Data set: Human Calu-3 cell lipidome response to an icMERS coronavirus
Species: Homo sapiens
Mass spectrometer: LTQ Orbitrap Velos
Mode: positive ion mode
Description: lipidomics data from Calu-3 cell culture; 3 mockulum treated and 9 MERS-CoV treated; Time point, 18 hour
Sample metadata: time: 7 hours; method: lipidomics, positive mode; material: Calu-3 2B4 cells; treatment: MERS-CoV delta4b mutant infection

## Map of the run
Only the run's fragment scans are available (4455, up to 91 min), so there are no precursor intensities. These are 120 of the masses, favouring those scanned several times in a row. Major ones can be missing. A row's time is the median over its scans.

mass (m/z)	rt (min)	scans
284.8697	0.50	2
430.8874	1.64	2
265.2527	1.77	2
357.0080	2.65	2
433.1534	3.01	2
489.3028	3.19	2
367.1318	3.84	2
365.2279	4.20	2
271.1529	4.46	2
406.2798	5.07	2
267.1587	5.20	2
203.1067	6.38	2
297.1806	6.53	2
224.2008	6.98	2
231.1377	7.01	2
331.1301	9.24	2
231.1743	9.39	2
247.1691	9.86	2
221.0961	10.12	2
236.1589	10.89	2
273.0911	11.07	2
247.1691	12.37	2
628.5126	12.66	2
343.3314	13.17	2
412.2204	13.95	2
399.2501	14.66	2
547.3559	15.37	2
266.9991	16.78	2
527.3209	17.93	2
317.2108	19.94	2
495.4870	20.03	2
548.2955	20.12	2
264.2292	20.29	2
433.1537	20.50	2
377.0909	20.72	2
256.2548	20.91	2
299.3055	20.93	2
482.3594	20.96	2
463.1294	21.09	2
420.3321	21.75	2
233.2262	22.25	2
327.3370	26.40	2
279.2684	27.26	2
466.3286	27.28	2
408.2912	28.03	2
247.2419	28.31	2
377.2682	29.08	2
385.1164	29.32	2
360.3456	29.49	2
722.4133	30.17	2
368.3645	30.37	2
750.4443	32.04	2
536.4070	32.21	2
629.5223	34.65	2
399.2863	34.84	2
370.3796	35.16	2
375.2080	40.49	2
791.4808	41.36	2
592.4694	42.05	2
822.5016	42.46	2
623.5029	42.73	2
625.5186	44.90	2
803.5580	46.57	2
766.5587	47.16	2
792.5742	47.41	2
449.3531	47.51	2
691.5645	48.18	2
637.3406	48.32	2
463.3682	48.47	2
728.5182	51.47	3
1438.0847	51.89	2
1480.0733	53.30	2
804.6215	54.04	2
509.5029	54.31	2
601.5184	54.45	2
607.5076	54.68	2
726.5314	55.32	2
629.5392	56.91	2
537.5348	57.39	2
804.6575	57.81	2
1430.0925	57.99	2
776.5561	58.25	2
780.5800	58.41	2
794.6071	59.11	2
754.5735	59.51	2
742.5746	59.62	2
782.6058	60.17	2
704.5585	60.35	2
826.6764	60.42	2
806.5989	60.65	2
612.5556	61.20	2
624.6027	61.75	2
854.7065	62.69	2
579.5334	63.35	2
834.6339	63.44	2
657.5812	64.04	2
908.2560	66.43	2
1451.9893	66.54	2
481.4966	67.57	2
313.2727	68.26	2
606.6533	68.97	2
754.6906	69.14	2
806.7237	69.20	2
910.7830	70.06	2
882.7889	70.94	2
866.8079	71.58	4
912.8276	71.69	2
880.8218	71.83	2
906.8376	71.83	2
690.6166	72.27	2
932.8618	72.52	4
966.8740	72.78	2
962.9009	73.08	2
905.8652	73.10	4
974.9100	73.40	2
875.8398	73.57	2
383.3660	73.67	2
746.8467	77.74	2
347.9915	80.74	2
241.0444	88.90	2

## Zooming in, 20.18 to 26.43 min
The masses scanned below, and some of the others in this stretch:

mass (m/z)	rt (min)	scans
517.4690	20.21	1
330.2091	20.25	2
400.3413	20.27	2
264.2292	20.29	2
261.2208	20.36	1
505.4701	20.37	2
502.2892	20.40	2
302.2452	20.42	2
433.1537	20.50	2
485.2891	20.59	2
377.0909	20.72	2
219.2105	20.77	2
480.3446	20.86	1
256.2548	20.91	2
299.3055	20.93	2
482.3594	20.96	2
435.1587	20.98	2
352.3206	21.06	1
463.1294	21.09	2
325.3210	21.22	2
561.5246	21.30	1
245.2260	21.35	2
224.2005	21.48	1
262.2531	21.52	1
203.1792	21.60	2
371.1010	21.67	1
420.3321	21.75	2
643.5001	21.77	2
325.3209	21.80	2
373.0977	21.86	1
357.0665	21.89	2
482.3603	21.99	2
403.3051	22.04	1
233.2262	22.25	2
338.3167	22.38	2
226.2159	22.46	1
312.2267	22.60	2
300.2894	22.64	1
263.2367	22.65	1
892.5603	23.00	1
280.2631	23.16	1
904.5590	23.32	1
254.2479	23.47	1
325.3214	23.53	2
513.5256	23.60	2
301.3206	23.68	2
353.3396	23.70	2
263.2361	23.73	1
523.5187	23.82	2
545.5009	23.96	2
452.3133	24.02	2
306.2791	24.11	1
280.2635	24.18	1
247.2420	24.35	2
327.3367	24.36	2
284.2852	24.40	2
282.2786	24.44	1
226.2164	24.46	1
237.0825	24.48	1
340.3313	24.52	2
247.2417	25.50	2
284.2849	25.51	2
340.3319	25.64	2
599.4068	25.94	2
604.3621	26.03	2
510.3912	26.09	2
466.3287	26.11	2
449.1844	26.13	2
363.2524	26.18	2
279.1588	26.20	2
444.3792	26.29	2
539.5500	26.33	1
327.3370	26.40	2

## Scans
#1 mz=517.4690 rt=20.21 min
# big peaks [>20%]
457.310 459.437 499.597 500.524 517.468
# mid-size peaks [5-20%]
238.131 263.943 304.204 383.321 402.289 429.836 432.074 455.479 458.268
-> Tentative composition C31H62N2NaO2+. Another ion of the same compound would help confirm this.

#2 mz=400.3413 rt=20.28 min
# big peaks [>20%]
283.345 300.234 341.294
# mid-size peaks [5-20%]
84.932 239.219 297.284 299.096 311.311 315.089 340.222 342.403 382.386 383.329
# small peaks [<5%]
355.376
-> Composition C23H46NO4+; not identified further. Confidence 0.95.

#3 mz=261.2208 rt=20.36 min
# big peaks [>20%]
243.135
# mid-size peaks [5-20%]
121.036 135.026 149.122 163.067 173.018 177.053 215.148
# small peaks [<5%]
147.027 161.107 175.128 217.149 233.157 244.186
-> Composition C18H29O+; not identified further. This scan alone may not settle the call. Some main peaks are unassigned, so the spectrum may be mixed.

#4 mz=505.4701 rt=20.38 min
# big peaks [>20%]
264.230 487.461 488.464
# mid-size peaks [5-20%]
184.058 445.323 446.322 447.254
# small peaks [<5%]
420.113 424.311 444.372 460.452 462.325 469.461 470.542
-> Tentative composition C30H62N2NaO2+. Another ion of the same compound would help confirm this. Confidence 0.58.
Annotated peaks:
- 487.461 = C30H60N2NaO+
- 264.230 = C15H31NNaO+

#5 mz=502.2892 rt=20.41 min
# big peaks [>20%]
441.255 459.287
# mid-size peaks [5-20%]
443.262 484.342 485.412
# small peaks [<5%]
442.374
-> Composition C23H46NNaO7P+; not identified further. This scan alone may not settle the call. Some main peaks are unassigned, so the spectrum may be mixed.

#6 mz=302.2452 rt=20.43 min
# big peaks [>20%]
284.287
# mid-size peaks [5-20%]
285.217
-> Composition C18H33NNaO+; not identified further. Another ion of the same compound would help confirm this. Some main peaks are unassigned, so the spectrum may be mixed.

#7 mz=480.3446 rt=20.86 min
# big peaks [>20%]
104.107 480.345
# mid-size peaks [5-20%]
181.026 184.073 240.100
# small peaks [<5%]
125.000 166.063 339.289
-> C24H51NO6P+; most likely C24H50NO6P as [M+H]+. No structure assigned. Confidence 0.96.
Annotated peaks:
- 480.345 = C24H51NO6P+ precursor
- 339.289 = C21H39O3+
- 240.100 = C8H19NO5P+
- 184.073 = C5H15NO4P+
- 181.026 = C5H10O5P+
- 125.000 = C2H6O4P+
- 104.107 = C5H14NO+

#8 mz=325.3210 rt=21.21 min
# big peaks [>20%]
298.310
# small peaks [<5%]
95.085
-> Composition C20H41N2O+; not identified further. Confidence 0.98.
Annotated peaks:
- 298.310 = C19H40NO+

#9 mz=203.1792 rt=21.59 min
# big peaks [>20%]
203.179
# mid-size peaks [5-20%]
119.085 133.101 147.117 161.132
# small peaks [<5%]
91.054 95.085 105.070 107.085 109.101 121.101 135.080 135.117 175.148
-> Composition C15H23+; not identified further. Confidence 1.00.
Annotated peaks:
- 203.179 = C15H23+ precursor
- 175.148 = C13H19+
- 161.132 = C12H17+
- 147.117 = C11H15+
- 135.117 = C10H15+
- 133.101 = C10H13+
- 121.101 = C9H13+
- 119.085 = C9H11+
- 109.101 = C8H13+
- 107.085 = C8H11+
- 105.070 = C8H9+
- 95.085 = C7H11+
- 91.054 = C7H7+

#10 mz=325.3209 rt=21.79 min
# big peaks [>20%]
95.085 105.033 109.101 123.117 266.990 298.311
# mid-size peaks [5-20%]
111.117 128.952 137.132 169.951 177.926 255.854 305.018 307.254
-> Composition C20H41N2O+; not identified further. Confidence 0.99.
Annotated peaks:
- 298.311 = C19H40NO+
- 137.132 = C10H17+
- 123.117 = C9H15+
- 111.117 = C8H15+
- 109.101 = C8H13+
- 95.085 = C7H11+

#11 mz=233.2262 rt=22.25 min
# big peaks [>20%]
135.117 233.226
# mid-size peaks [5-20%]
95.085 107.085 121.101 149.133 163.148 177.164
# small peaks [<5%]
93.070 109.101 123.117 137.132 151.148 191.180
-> Composition C17H29+; not identified further. Confidence 1.00.
Annotated peaks:
- 233.226 = C17H29+ precursor
- 191.180 = C14H23+
- 177.164 = C13H21+
- 163.148 = C12H19+
- 151.148 = C11H19+
- 149.133 = C11H17+
- 137.132 = C10H17+
- 135.117 = C10H15+
- 123.117 = C9H15+
- 121.101 = C9H13+
- 109.101 = C8H13+
- 107.085 = C8H11+
- 95.085 = C7H11+
- 93.070 = C7H9+

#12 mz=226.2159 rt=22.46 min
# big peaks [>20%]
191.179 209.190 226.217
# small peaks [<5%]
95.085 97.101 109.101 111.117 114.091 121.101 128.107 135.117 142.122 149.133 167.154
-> Composition C14H28NO+; not identified further. Confidence 0.92. Class: Fatty Acyls.
Annotated peaks:
- 226.217 = C14H28NO+ precursor
- 209.190 = C14H25O+
- 191.179 = C14H23+
- 149.133 = C11H17+
- 142.122 = C8H16NO+
- 128.107 = C7H14NO+
- 121.101 = C9H13+
- 114.091 = C6H12NO+
- 111.117 = C8H15+
- 109.101 = C8H13+
- 97.101 = C7H13+
- 95.085 = C7H11+

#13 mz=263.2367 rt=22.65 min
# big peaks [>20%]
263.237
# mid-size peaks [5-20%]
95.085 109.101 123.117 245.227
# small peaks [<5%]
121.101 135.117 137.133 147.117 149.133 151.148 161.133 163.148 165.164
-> Composition C18H31O+; not identified further. Confidence 1.00. Class: Fatty Acyls.
Annotated peaks:
- 263.237 = C18H31O+ precursor
- 245.227 = C18H29+
- 165.164 = C12H21+
- 163.148 = C12H19+
- 161.133 = C12H17+
- 151.148 = C11H19+
- 149.133 = C11H17+
- 147.117 = C11H15+
- 137.133 = C10H17+
- 135.117 = C10H15+
- 123.117 = C9H15+
- 121.101 = C9H13+
- 109.101 = C8H13+
- 95.085 = C7H11+

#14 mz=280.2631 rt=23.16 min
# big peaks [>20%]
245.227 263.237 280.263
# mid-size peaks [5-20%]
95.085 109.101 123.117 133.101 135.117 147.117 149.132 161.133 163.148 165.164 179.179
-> Composition C18H34NO+; not identified further. Confidence 0.98.
Annotated peaks:
- 280.263 = C18H34NO+ precursor
- 263.237 = C18H31O+
- 245.227 = C18H29+
- 179.179 = C13H23+
- 165.164 = C12H21+
- 163.148 = C12H19+
- 149.132 = C11H17+
- 147.117 = C11H15+
- 135.117 = C10H15+
- 133.101 = C10H13+
- 123.117 = C9H15+
- 109.101 = C8H13+
- 95.085 = C7H11+

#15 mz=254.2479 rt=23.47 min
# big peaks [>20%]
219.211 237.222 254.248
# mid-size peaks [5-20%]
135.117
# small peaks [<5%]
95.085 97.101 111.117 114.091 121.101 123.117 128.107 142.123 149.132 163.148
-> C16H32NO+; most likely C16H31NO as [M+H]+. No structure assigned. Confidence 0.91. Class: Fatty Acyls.
Annotated peaks:
- 254.248 = C16H32NO+ precursor
- 237.222 = C16H29O+
- 219.211 = C16H27+
- 142.123 = C8H16NO+
- 135.117 = C10H15+
- 128.107 = C7H14NO+
- 123.117 = C9H15+
- 121.101 = C9H13+
- 114.091 = C6H12NO+
- 111.117 = C8H15+
- 97.101 = C7H13+
- 95.085 = C7H11+

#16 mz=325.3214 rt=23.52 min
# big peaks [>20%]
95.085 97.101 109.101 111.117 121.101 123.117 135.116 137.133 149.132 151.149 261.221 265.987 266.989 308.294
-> Ion C20H41N2O+; neutral C20H40N2O, RDBE 2; structure open.
Annotated peaks:
- 308.294 = C20H38NO+
- 151.149 = C11H19+
- 149.132 = C11H17+
- 137.133 = C10H17+
- 135.116 = C10H15+
- 123.117 = C9H15+
- 121.101 = C9H13+
- 111.117 = C8H15+
- 109.101 = C8H13+
- 97.101 = C7H13+
- 95.085 = C7H11+

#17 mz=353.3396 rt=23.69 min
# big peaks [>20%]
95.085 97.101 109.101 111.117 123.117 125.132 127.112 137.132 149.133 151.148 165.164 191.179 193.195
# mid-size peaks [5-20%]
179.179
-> C23H45O2+; most likely C23H44O2 as [M+H]+. No structure assigned. Confidence 0.93.
Annotated peaks:
- 193.195 = C14H25+
- 191.179 = C14H23+
- 179.179 = C13H23+
- 165.164 = C12H21+
- 151.148 = C11H19+
- 149.133 = C11H17+
- 137.132 = C10H17+
- 127.112 = C8H15O+
- 125.132 = C9H17+
- 123.117 = C9H15+
- 111.117 = C8H15+
- 109.101 = C8H13+
- 97.101 = C7H13+
- 95.085 = C7H11+

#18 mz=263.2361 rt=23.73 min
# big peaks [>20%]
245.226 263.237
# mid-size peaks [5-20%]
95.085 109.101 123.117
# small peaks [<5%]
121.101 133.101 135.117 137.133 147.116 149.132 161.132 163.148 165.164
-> Composition C18H31O+; not identified further. Confidence 1.00. Class: Fatty Acyls.
Annotated peaks:
- 263.237 = C18H31O+ precursor
- 245.226 = C18H29+
- 165.164 = C12H21+
- 163.148 = C12H19+
- 161.132 = C12H17+
- 149.132 = C11H17+
- 147.116 = C11H15+
- 137.133 = C10H17+
- 135.117 = C10H15+
- 133.101 = C10H13+
- 123.117 = C9H15+
- 121.101 = C9H13+
- 109.101 = C8H13+
- 95.085 = C7H11+

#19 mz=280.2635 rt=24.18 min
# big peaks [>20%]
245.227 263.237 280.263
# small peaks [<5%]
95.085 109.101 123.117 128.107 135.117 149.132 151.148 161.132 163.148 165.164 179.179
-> Composition C18H34NO+; not identified further. Confidence 1.00.
Annotated peaks:
- 280.263 = C18H34NO+ precursor
- 263.237 = C18H31O+
- 245.227 = C18H29+
- 179.179 = C13H23+
- 165.164 = C12H21+
- 163.148 = C12H19+
- 151.148 = C11H19+
- 149.132 = C11H17+
- 135.117 = C10H15+
- 128.107 = C7H14NO+
- 123.117 = C9H15+
- 109.101 = C8H13+
- 95.085 = C7H11+

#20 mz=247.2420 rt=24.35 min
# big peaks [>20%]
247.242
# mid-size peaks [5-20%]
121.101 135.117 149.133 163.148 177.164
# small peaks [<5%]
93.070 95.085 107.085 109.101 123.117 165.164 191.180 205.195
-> Composition C18H31+; not identified further. Confidence 1.00.
Annotated peaks:
- 247.242 = C18H31+ precursor
- 205.195 = C15H25+
- 191.180 = C14H23+
- 177.164 = C13H21+
- 165.164 = C12H21+
- 163.148 = C12H19+
- 149.133 = C11H17+
- 135.117 = C10H15+
- 123.117 = C9H15+
- 121.101 = C9H13+
- 109.101 = C8H13+
- 107.085 = C8H11+
- 95.085 = C7H11+
- 93.070 = C7H9+

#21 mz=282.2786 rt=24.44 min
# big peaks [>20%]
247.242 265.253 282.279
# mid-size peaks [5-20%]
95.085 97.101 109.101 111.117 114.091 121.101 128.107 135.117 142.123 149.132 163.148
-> C18H35NO, seen as [M+H]+: FA 18:1 amide.
Annotated peaks:
- 282.279 = C18H36NO+ precursor
- 265.253 = C18H33O+
- 247.242 = C18H31+
- 149.132 = C11H17+
- 142.123 = C8H16NO+
- 135.117 = C10H15+
- 128.107 = C7H14NO+
- 121.101 = C9H13+
- 114.091 = C6H12NO+
- 111.117 = C8H15+
- 109.101 = C8H13+
- 97.101 = C7H13+
- 95.085 = C7H11+

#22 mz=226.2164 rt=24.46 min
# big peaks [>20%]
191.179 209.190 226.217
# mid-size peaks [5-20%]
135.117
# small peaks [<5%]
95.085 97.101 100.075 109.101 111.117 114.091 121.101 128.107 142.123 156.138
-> Composition C14H28NO+; not identified further. Confidence 0.92. Class: Fatty Acyls.
Annotated peaks:
- 226.217 = C14H28NO+ precursor
- 209.190 = C14H25O+
- 191.179 = C14H23+
- 156.138 = C9H18NO+
- 142.123 = C8H16NO+
- 128.107 = C7H14NO+
- 121.101 = C9H13+
- 114.091 = C6H12NO+
- 111.117 = C8H15+
- 109.101 = C8H13+
- 100.075 = C5H10NO+
- 97.101 = C7H13+
- 95.085 = C7H11+

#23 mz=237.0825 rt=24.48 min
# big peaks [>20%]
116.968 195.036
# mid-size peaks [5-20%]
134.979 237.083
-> Reads as inorganic or metal-containing ion. Confidence 0.93.

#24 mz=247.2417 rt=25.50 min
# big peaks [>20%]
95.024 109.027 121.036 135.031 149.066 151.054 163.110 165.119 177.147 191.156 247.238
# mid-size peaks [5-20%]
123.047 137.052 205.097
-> Composition C18H31+; not identified further. This scan alone may not settle the call. Some main peaks are unassigned, so the spectrum may be mixed.

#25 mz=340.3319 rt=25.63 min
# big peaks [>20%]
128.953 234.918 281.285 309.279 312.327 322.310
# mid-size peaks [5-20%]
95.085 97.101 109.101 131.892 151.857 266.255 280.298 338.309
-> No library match. Formula: undetermined. Fragments with one fitting formula: 109.101 C8H13+, 97.101 C7H13+, 95.085 C7H11+.

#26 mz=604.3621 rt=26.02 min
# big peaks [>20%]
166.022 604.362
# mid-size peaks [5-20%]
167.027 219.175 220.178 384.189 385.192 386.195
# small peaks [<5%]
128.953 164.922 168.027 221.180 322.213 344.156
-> Tentative composition C34H49N3NaO5+. The selected precursor is its M+2 isotope peak. Confidence 0.56.

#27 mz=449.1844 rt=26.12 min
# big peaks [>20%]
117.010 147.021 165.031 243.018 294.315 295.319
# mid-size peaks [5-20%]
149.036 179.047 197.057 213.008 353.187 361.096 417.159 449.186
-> Tentative composition C20H35O7P2+. Confidence 0.58.
Annotated peaks:
- 449.186 = C20H35O7P2+ precursor
- 417.159 = C19H31O6P2+
- 361.096 = C15H23O6P2+
- 353.187 = C19H30O4P+
- 243.018 = C6H13O6P2+
- 213.008 = C5H11O5P2+
- 179.047 = C6H12O4P+
- 165.031 = C5H10O4P+
- 149.036 = C5H10O3P+
- 147.021 = C5H8O3P+

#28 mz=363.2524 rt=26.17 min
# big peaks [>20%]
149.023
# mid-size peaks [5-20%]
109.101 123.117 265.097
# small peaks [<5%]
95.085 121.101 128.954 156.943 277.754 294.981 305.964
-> Tentatively Diheptyl phthalate, CCCCCCCOC(=O)c1ccccc1C(=O)OCCCCCCC or a related isomer (C22H34O4, [M+H]+). Confidence 0.53.
Annotated peaks:
- 149.023 = C8H5O3+
- 123.117 = C9H15+
- 121.101 = C9H13+
- 109.101 = C8H13+
- 95.085 = C7H11+

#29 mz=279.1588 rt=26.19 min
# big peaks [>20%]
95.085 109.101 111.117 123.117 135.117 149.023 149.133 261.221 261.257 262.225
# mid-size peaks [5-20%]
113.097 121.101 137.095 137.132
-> C16H23O4+; most likely C16H22O4 as [M+H]+. No structure assigned. Confidence 0.80. Class: Benzene and substituted derivatives.
Annotated peaks:
- 149.133 = C11H17+
- 149.023 = C8H5O3+
- 137.132 = C10H17+
- 137.095 = C9H13O+
- 135.117 = C10H15+
- 123.117 = C9H15+
- 121.101 = C9H13+
- 113.097 = C7H13O+
- 111.117 = C8H15+
- 109.101 = C8H13+
- 95.085 = C7H11+

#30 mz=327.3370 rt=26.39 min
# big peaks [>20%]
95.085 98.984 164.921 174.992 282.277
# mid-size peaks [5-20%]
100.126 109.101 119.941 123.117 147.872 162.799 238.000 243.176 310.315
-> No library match. Formula: undetermined. Fragments with one fitting formula: 123.117 C9H15+, 109.101 C8H13+, 95.085 C7H11+.

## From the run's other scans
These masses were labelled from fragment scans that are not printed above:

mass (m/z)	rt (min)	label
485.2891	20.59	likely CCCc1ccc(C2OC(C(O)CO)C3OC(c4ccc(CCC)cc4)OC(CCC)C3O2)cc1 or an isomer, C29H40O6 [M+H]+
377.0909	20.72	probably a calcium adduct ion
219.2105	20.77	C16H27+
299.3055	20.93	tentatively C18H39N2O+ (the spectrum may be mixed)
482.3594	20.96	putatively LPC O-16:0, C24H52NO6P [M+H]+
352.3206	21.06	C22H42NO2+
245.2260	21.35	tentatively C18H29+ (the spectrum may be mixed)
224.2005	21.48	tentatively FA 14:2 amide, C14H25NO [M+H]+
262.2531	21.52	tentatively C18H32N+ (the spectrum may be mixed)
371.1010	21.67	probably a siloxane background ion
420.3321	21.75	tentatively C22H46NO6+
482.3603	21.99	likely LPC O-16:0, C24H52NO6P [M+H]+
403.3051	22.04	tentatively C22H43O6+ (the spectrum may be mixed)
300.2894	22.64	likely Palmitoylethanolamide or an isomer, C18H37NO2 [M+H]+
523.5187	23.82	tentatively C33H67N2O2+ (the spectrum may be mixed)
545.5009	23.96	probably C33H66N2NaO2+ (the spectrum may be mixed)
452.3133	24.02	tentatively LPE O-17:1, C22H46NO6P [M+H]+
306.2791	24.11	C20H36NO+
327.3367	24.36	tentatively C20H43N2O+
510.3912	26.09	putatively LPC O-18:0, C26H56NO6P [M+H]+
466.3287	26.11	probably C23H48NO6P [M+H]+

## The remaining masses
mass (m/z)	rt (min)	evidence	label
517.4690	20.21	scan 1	tentatively C31H62N2NaO2+
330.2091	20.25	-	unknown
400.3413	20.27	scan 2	C23H46NO4+
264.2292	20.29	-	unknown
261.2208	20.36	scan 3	probably C18H29O+ (the spectrum may be mixed)
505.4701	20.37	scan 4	tentatively C30H62N2NaO2+
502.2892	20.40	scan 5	probably C23H46NNaO7P+ (the spectrum may be mixed)
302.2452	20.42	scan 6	probably C18H33NNaO+ (the spectrum may be mixed)
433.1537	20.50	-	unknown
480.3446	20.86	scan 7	probably C24H50NO6P [M+H]+
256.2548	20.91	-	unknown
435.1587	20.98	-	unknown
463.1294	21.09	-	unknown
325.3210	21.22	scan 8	C20H41N2O+
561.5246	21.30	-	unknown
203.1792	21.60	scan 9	C15H23+
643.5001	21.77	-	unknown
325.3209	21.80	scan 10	C20H41N2O+
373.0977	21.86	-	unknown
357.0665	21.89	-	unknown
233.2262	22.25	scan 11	C17H29+
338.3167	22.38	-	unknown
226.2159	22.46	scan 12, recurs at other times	C14H28NO+ (perhaps background, or a peak's tail)
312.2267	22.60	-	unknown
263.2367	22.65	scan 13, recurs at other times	C18H31O+ (perhaps background, or a peak's tail)
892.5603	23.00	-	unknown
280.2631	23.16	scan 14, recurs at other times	C18H34NO+ (perhaps background, or a peak's tail)
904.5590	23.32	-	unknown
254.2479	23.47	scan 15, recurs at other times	probably C16H31NO [M+H]+ (perhaps background, or a peak's tail)
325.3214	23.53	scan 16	C20H41N2O+
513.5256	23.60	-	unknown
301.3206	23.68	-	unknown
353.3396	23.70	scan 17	probably C23H44O2 [M+H]+
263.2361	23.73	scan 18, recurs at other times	C18H31O+ (perhaps background, or a peak's tail)
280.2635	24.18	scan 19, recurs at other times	C18H34NO+ (perhaps background, or a peak's tail)
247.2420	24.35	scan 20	C18H31+
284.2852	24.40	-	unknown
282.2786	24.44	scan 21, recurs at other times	putatively FA 18:1 amide, C18H35NO [M+H]+, usually a lab contaminant (perhaps background, or a peak's tail)
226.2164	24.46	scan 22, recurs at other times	C14H28NO+ (perhaps background, or a peak's tail)
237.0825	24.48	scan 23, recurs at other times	probably an inorganic or metal-containing ion (perhaps background, or a peak's tail)
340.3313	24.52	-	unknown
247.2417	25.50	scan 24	probably C18H31+ (the spectrum may be mixed)
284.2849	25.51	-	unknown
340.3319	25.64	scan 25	unknown
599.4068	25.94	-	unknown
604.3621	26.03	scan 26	perhaps an isotope peak of C34H49N3NaO5+
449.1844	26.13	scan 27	tentatively C20H35O7P2+
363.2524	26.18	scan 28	tentatively Diheptyl phthalate or an isomer, C22H34O4 [M+H]+, usually a lab contaminant
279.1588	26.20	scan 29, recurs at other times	probably C16H22O4 [M+H]+ (perhaps background, or a peak's tail)
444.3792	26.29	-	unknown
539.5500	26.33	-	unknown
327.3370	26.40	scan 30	unknown